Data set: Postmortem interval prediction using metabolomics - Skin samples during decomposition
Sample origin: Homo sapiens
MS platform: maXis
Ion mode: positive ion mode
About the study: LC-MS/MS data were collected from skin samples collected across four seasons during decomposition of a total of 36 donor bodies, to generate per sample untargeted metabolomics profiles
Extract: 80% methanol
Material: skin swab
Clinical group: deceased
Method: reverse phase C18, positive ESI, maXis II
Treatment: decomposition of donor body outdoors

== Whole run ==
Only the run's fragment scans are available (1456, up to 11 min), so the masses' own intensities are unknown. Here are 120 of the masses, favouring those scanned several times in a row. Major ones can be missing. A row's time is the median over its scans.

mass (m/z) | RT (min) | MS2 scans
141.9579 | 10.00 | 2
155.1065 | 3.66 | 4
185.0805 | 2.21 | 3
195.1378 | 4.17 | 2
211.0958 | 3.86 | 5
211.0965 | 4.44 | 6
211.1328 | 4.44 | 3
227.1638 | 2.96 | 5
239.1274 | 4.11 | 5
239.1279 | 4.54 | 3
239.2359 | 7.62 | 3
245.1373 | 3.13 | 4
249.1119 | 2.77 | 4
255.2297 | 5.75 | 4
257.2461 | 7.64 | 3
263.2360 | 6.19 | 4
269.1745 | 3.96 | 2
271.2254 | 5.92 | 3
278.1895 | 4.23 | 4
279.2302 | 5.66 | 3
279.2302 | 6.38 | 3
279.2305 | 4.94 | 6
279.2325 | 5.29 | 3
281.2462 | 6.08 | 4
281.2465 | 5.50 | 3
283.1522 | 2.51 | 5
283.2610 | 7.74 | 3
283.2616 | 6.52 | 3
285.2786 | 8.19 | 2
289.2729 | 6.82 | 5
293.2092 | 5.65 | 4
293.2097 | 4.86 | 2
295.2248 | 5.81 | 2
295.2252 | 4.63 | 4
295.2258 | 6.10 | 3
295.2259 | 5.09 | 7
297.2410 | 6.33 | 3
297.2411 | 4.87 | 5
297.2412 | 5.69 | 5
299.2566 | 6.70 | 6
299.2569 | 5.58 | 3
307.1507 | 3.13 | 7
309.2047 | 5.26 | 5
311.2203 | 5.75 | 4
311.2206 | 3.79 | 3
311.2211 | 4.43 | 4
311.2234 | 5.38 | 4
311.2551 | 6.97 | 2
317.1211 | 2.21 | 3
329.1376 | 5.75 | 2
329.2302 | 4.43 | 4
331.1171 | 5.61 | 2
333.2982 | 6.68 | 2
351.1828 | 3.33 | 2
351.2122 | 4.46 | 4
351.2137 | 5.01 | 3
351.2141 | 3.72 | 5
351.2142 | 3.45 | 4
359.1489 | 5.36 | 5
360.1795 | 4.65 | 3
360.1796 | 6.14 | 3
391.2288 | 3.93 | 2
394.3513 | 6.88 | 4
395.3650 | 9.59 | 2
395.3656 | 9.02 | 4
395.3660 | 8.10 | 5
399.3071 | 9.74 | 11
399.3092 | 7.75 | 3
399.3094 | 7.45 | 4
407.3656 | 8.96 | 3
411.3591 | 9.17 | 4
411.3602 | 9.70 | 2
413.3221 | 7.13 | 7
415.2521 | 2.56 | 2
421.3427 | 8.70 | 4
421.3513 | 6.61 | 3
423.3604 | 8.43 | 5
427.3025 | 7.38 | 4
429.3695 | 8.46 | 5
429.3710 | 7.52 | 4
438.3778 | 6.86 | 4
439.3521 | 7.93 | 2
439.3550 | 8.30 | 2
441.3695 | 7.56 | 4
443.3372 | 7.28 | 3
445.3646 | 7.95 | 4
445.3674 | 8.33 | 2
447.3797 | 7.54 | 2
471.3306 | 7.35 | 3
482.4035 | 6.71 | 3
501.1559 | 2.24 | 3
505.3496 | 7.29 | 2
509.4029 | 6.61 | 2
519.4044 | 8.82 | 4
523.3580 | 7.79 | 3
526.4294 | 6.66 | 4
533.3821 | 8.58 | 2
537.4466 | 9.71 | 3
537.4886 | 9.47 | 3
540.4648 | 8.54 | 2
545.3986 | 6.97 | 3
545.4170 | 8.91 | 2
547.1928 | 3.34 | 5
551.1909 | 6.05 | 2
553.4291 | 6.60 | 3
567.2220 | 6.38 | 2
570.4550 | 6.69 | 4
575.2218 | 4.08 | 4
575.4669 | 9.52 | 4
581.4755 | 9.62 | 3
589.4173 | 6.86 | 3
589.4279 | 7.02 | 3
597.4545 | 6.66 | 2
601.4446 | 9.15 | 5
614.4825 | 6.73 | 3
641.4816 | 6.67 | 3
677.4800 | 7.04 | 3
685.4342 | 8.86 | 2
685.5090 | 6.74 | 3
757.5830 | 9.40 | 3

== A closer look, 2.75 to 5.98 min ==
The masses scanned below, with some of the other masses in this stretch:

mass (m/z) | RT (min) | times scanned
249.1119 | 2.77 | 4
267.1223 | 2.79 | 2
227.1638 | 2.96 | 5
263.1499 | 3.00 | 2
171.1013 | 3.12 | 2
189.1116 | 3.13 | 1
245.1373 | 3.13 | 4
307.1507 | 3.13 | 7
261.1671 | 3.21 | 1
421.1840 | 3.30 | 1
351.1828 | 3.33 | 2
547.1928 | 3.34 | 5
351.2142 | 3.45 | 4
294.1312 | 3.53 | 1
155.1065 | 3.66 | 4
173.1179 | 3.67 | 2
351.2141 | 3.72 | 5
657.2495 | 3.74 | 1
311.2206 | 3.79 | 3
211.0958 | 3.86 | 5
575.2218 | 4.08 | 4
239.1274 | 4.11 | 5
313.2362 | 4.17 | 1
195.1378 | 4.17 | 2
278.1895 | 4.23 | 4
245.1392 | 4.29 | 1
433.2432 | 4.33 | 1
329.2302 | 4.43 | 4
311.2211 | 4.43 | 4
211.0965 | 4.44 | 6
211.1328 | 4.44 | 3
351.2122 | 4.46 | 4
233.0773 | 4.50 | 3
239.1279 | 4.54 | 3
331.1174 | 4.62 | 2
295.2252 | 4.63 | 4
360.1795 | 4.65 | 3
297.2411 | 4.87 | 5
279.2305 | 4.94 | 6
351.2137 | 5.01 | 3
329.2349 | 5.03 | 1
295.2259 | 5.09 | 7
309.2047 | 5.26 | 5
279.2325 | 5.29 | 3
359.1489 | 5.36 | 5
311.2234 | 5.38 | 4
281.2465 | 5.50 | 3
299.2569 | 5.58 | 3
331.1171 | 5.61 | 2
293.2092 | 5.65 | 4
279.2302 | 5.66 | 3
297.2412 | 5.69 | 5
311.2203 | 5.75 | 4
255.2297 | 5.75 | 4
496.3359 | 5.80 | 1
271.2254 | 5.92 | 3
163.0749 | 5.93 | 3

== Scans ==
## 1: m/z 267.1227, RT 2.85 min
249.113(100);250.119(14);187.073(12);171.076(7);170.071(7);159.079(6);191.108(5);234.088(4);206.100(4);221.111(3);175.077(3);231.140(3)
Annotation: The ion is C14H19O5+.
Peak formulas, by exact mass: 249.113 C14H17O4+ loss of H2O | 191.108 C12H15O2+ loss of C2H4O3 | 159.079 C11H11O+

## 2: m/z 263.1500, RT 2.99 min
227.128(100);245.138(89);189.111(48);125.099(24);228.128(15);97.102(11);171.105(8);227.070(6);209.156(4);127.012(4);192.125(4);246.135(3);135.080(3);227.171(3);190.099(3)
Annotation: Likely formula C12H22O6 ([M+H]+, ion C12H23O6+).
Peak formulas, by exact mass: 245.138 C12H21O5+ loss of H2O | 227.128 C12H19O4+ loss of 2 H2O | 189.111 C9H17O4+ loss of C3H6O2 | 97.102 C7H13+

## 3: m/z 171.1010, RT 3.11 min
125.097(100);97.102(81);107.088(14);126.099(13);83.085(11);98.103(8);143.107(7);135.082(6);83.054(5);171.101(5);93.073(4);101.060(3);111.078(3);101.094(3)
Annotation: The ion is C9H15O3+.
Peak formulas, by exact mass: 171.101 precursor | 143.107 C8H15O2+ loss of CO | 135.082 C9H11O+ loss of 2 H2O | 125.097 C8H13O+ loss of CH2O2 | 97.102 C7H13+ loss of C2H2O3 | 83.085 C6H11+ loss of C3H4O3

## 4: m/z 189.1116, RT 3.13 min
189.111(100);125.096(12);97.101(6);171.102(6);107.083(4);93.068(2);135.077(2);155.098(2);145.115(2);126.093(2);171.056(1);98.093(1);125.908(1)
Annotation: Tentatively Azelaic acid, O=C(O)CCCCCCCC(=O)O (C9H16O4, [M+H]+). Class: Fatty Acyls.
Possible structures for C9H16O4 [M+H]+ (probability): Azelaic acid, O=C(O)CCCCCCCC(=O)O 66% | none of these 34%
Peak formulas, by exact mass: 189.111 precursor | 171.102 C9H15O3+ loss of H2O | 125.096 C8H13O+ loss of CH2O2 + H2O | 97.101 C7H13+ loss of C2H4O4 | 93.068 C7H9+

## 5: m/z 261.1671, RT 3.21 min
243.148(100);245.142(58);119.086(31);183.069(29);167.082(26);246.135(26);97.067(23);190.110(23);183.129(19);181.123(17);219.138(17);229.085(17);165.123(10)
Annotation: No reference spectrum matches. No confident formula. Small ions: 119.086 C9H11+, 97.067 C6H9O+.

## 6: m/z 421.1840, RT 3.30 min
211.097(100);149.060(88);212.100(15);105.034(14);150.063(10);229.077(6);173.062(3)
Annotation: The ion is C22H29O8+.
Peak formulas, by exact mass: 211.097 C11H15O4+ | 149.060 C9H9O2+ | 105.034 C7H5O+

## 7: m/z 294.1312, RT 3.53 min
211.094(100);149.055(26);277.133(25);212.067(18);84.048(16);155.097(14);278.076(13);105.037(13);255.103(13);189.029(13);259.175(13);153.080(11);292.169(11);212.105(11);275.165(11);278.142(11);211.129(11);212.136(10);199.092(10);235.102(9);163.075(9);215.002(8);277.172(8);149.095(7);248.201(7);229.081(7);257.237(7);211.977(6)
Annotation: The ion is C13H21NNaO5+. Another ion of the same compound would help confirm this.

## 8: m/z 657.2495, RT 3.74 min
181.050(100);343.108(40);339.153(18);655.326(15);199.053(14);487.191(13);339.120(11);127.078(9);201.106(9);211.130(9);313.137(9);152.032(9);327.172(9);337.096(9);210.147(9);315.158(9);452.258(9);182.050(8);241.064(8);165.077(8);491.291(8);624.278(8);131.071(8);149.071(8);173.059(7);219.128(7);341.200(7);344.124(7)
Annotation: Best ion formula, uncertain: C34H41O13+. A better scan would help confirm this.
Peak formulas, by exact mass: 343.108 C26H15O+ | 337.096 C9H21O13+ | 327.172 C24H23O+ | 315.158 C19H23O4+ | 181.050 C9H9O4+ | 173.059 C11H9O2+ | 165.077 C6H13O5+ | 131.071 C6H11O3+

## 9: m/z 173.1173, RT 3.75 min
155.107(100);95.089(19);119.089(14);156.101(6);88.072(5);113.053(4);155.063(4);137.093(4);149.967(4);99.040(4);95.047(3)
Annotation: Likely formula C9H16O3 ([M+H]+, ion C9H17O3+).
Possible structures for C9H16O3 [M+H]+ (probability): Hexacyclonate, O=C(O)CC1(CO)CCCCC1 31% | 8-oxo-nonanoic acid, CC(=O)CCCCCCC(=O)O 11% | FA 9:1+1O, O=CCCCCCCCC(=O)O 5% | 4-oxononanoic acid, CCCCCC(=O)CCC(=O)O 5% | 3-oxo-nonanoic acid, CCCCCCC(=O)CC(=O)O 4% | none of these 44%
Peak formulas, by exact mass: 155.107 C9H15O2+ loss of H2O

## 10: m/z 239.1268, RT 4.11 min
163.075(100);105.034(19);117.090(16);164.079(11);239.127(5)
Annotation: Likely formula C13H18O4 ([M+H]+, ion C13H19O4+). Class: Benzene and substituted derivatives.
Peak formulas, by exact mass: 239.127 precursor | 163.075 C10H11O2+ loss of C3H8O2 | 117.090 C6H13O2+ | 105.034 C7H5O+

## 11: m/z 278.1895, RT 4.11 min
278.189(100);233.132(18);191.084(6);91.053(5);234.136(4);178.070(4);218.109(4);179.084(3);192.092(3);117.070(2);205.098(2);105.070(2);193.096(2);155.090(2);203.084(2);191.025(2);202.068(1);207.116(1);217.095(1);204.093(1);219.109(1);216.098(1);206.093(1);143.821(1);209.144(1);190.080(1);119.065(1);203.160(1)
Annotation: The ion is C20H24N+.
Peak formulas, by exact mass: 278.189 precursor | 233.132 C18H17+ loss of C2H7N | 207.116 C16H15+ loss of C4H9N | 191.084 C15H11+ loss of C5H13N | 179.084 C14H11+ loss of C6H13N | 117.070 C9H9+ | 105.070 C8H9+ | 91.053 C7H7+

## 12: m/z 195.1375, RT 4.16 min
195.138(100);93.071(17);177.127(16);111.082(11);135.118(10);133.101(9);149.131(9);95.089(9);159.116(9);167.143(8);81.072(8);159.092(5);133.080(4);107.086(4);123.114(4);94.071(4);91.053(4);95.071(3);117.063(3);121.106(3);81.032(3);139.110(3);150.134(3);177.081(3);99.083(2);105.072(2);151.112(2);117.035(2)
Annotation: The ion is C12H19O2+.
Peak formulas, by exact mass: 195.138 precursor | 177.127 C12H17O+ loss of H2O | 167.143 C11H19O+ loss of CO | 159.116 C12H15+ loss of 2 H2O | 151.112 C10H15O+ loss of C2H4O | 149.131 C11H17+ loss of CH2O2 | 135.118 C10H15+ loss of C2H4O2 | 133.101 C10H13+ loss of C2H6O2 | 107.086 C8H11+ loss of C4H8O2 | 93.071 C7H9+ | 91.053 C7H7+ | 81.032 C5H5O+

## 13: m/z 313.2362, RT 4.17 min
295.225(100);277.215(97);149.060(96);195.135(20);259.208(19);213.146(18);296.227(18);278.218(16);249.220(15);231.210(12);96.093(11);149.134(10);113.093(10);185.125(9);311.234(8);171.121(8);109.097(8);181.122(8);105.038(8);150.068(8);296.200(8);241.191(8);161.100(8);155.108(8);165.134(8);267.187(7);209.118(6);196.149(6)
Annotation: The ion is C18H33O4+.
Peak formulas, by exact mass: 295.225 C18H31O3+ loss of H2O | 277.215 C18H29O2+ loss of 2 H2O | 259.208 C18H27O+ loss of 3 H2O | 249.220 C17H29O+ loss of CH2O2 + H2O | 231.210 C17H27+ | 181.122 C11H17O2+ | 155.108 C9H15O2+ | 149.134 C11H17+ | 149.060 C9H9O2+

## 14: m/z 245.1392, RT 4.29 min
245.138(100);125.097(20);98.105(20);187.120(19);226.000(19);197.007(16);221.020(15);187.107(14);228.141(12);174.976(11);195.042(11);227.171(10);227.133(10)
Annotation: The ion is C12H21O5+. Possibly formed in the source. Much of the strong signal is not assigned to this ion.

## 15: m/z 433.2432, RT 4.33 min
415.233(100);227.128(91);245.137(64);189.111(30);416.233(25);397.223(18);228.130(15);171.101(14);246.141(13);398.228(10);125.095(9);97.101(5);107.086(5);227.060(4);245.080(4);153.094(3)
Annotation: Best ion formula, uncertain: C21H37O9+.
Peak formulas, by exact mass: 415.233 C21H35O8+ loss of H2O | 397.223 C21H33O7+ loss of 2 H2O | 245.137 C12H21O5+ | 227.128 C12H19O4+ | 189.111 C9H17O4+ | 171.101 C9H15O3+ | 125.095 C8H13O+ | 107.086 C8H11+ | 97.101 C7H13+

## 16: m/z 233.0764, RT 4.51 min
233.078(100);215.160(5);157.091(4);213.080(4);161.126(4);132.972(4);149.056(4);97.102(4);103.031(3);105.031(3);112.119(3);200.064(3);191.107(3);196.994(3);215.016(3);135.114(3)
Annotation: The ion is C11H14NaO4+. Another ion of the same compound would help confirm this.

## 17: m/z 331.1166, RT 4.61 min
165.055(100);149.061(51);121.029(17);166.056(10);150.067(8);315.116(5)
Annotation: Likely formula C18H18O6 ([M+H]+, ion C18H19O6+).
Possible structures for C18H18O6 [M+H]+ (probability): O=C(OCCOCCOC(=O)c1ccc(O)cc1)c1ccccc1 (in silico) 15% | O=C(OCCOCCOC(=O)c1ccccc1O)c1ccccc1 (in silico) 3% | none of these 82%
Peak formulas, by exact mass: 165.055 C9H9O3+ | 149.061 C9H9O2+ | 121.029 C7H5O2+

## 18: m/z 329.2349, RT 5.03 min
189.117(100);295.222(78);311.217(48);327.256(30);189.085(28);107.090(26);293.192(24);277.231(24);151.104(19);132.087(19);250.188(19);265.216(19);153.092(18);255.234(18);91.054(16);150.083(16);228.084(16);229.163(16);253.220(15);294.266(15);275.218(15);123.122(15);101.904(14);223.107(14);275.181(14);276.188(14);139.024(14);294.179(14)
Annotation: Best ion formula, uncertain: C18H33O5+. A better scan would help confirm this. Much of the strong signal is not assigned to this ion.

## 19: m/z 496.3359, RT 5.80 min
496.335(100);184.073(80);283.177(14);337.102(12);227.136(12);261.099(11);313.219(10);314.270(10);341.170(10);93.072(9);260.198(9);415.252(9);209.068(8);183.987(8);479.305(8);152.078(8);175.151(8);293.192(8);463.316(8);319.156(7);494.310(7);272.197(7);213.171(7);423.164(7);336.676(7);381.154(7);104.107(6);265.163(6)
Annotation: LPC 16:0, C24H50NO7P, [M+H]+; lysophosphatidylcholine by its class-specific fragments. The spectrum gives chain length, not branching or attachment site.
Peak formulas, by exact mass: 496.335 precursor | 341.170 C14H30O7P+ | 314.270 C18H36NO3+ | 184.073 C5H15NO4P+ | 104.107 C5H14NO+

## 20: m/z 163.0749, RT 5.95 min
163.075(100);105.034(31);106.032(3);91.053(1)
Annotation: The ion is C10H11O2+. Possibly formed in the source.
Peak formulas, by exact mass: 163.075 precursor | 105.034 C7H5O+ loss of C3H6O | 91.053 C7H7+ loss of C3H4O2

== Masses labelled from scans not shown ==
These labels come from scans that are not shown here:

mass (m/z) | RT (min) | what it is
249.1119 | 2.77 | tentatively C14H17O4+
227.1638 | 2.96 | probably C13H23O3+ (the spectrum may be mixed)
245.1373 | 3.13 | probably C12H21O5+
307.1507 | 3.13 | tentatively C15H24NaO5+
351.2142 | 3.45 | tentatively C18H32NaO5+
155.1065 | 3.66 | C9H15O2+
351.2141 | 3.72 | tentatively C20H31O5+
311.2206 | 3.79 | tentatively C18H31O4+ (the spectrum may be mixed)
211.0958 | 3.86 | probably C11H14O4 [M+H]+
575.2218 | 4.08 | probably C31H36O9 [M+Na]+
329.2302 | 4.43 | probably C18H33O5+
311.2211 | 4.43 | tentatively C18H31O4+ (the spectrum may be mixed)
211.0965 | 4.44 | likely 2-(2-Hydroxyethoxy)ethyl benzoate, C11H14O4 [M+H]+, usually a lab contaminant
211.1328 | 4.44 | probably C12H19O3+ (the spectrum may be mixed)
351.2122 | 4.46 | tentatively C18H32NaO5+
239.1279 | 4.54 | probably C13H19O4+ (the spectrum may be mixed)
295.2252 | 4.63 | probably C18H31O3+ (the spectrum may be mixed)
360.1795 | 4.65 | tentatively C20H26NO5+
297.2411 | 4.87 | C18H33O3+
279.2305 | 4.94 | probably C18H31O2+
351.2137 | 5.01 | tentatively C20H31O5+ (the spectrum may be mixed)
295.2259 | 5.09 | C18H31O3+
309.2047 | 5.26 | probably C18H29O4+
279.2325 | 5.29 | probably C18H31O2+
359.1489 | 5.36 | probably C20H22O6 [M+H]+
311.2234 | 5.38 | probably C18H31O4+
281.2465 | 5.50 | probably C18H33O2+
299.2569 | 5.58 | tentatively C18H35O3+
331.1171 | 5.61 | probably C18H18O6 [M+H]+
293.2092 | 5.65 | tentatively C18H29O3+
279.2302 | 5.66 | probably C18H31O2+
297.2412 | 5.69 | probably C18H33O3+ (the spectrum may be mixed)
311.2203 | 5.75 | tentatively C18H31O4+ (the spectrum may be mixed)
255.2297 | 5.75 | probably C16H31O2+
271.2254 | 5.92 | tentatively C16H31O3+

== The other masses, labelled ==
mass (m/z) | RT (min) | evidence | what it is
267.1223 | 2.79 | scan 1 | C14H19O5+
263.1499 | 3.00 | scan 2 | probably C12H22O6 [M+H]+
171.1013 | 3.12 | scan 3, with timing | probably [M+H-H2O]+ of the molecule that gives 189.1116 (tentatively Azelaic acid)
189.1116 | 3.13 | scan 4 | tentatively Azelaic acid, C9H16O4 [M+H]+
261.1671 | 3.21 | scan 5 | unlabelled
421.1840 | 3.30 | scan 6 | C22H29O8+
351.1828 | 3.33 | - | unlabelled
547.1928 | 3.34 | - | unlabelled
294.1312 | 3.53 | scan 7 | probably C13H21NNaO5+
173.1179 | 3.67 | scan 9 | probably C9H16O3 [M+H]+
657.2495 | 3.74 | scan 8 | tentatively C34H41O13+
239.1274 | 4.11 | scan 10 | probably C13H18O4 [M+H]+
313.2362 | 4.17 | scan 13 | C18H33O4+
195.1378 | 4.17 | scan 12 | C12H19O2+
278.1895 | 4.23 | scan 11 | C20H24N+
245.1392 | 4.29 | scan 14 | probably C12H21O5+ (the spectrum may be mixed)
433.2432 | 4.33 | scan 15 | tentatively C21H37O9+
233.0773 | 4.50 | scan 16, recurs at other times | probably C11H14NaO4+ (perhaps background, or a peak's tail)
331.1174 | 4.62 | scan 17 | probably C18H18O6 [M+H]+
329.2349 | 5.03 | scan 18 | tentatively C18H33O5+ (the spectrum may be mixed)
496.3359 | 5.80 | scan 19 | LPC 16:0, C24H50NO7P [M+H]+
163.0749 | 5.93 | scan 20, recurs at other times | C10H11O2+ (perhaps background, or a peak's tail)

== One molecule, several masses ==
- At 3.13 min, 2 masses probably come from one molecule, tentatively Azelaic acid (C9H16O4): 189.1116 [M+H]+ and 171.1013 [M+H-H2O]+.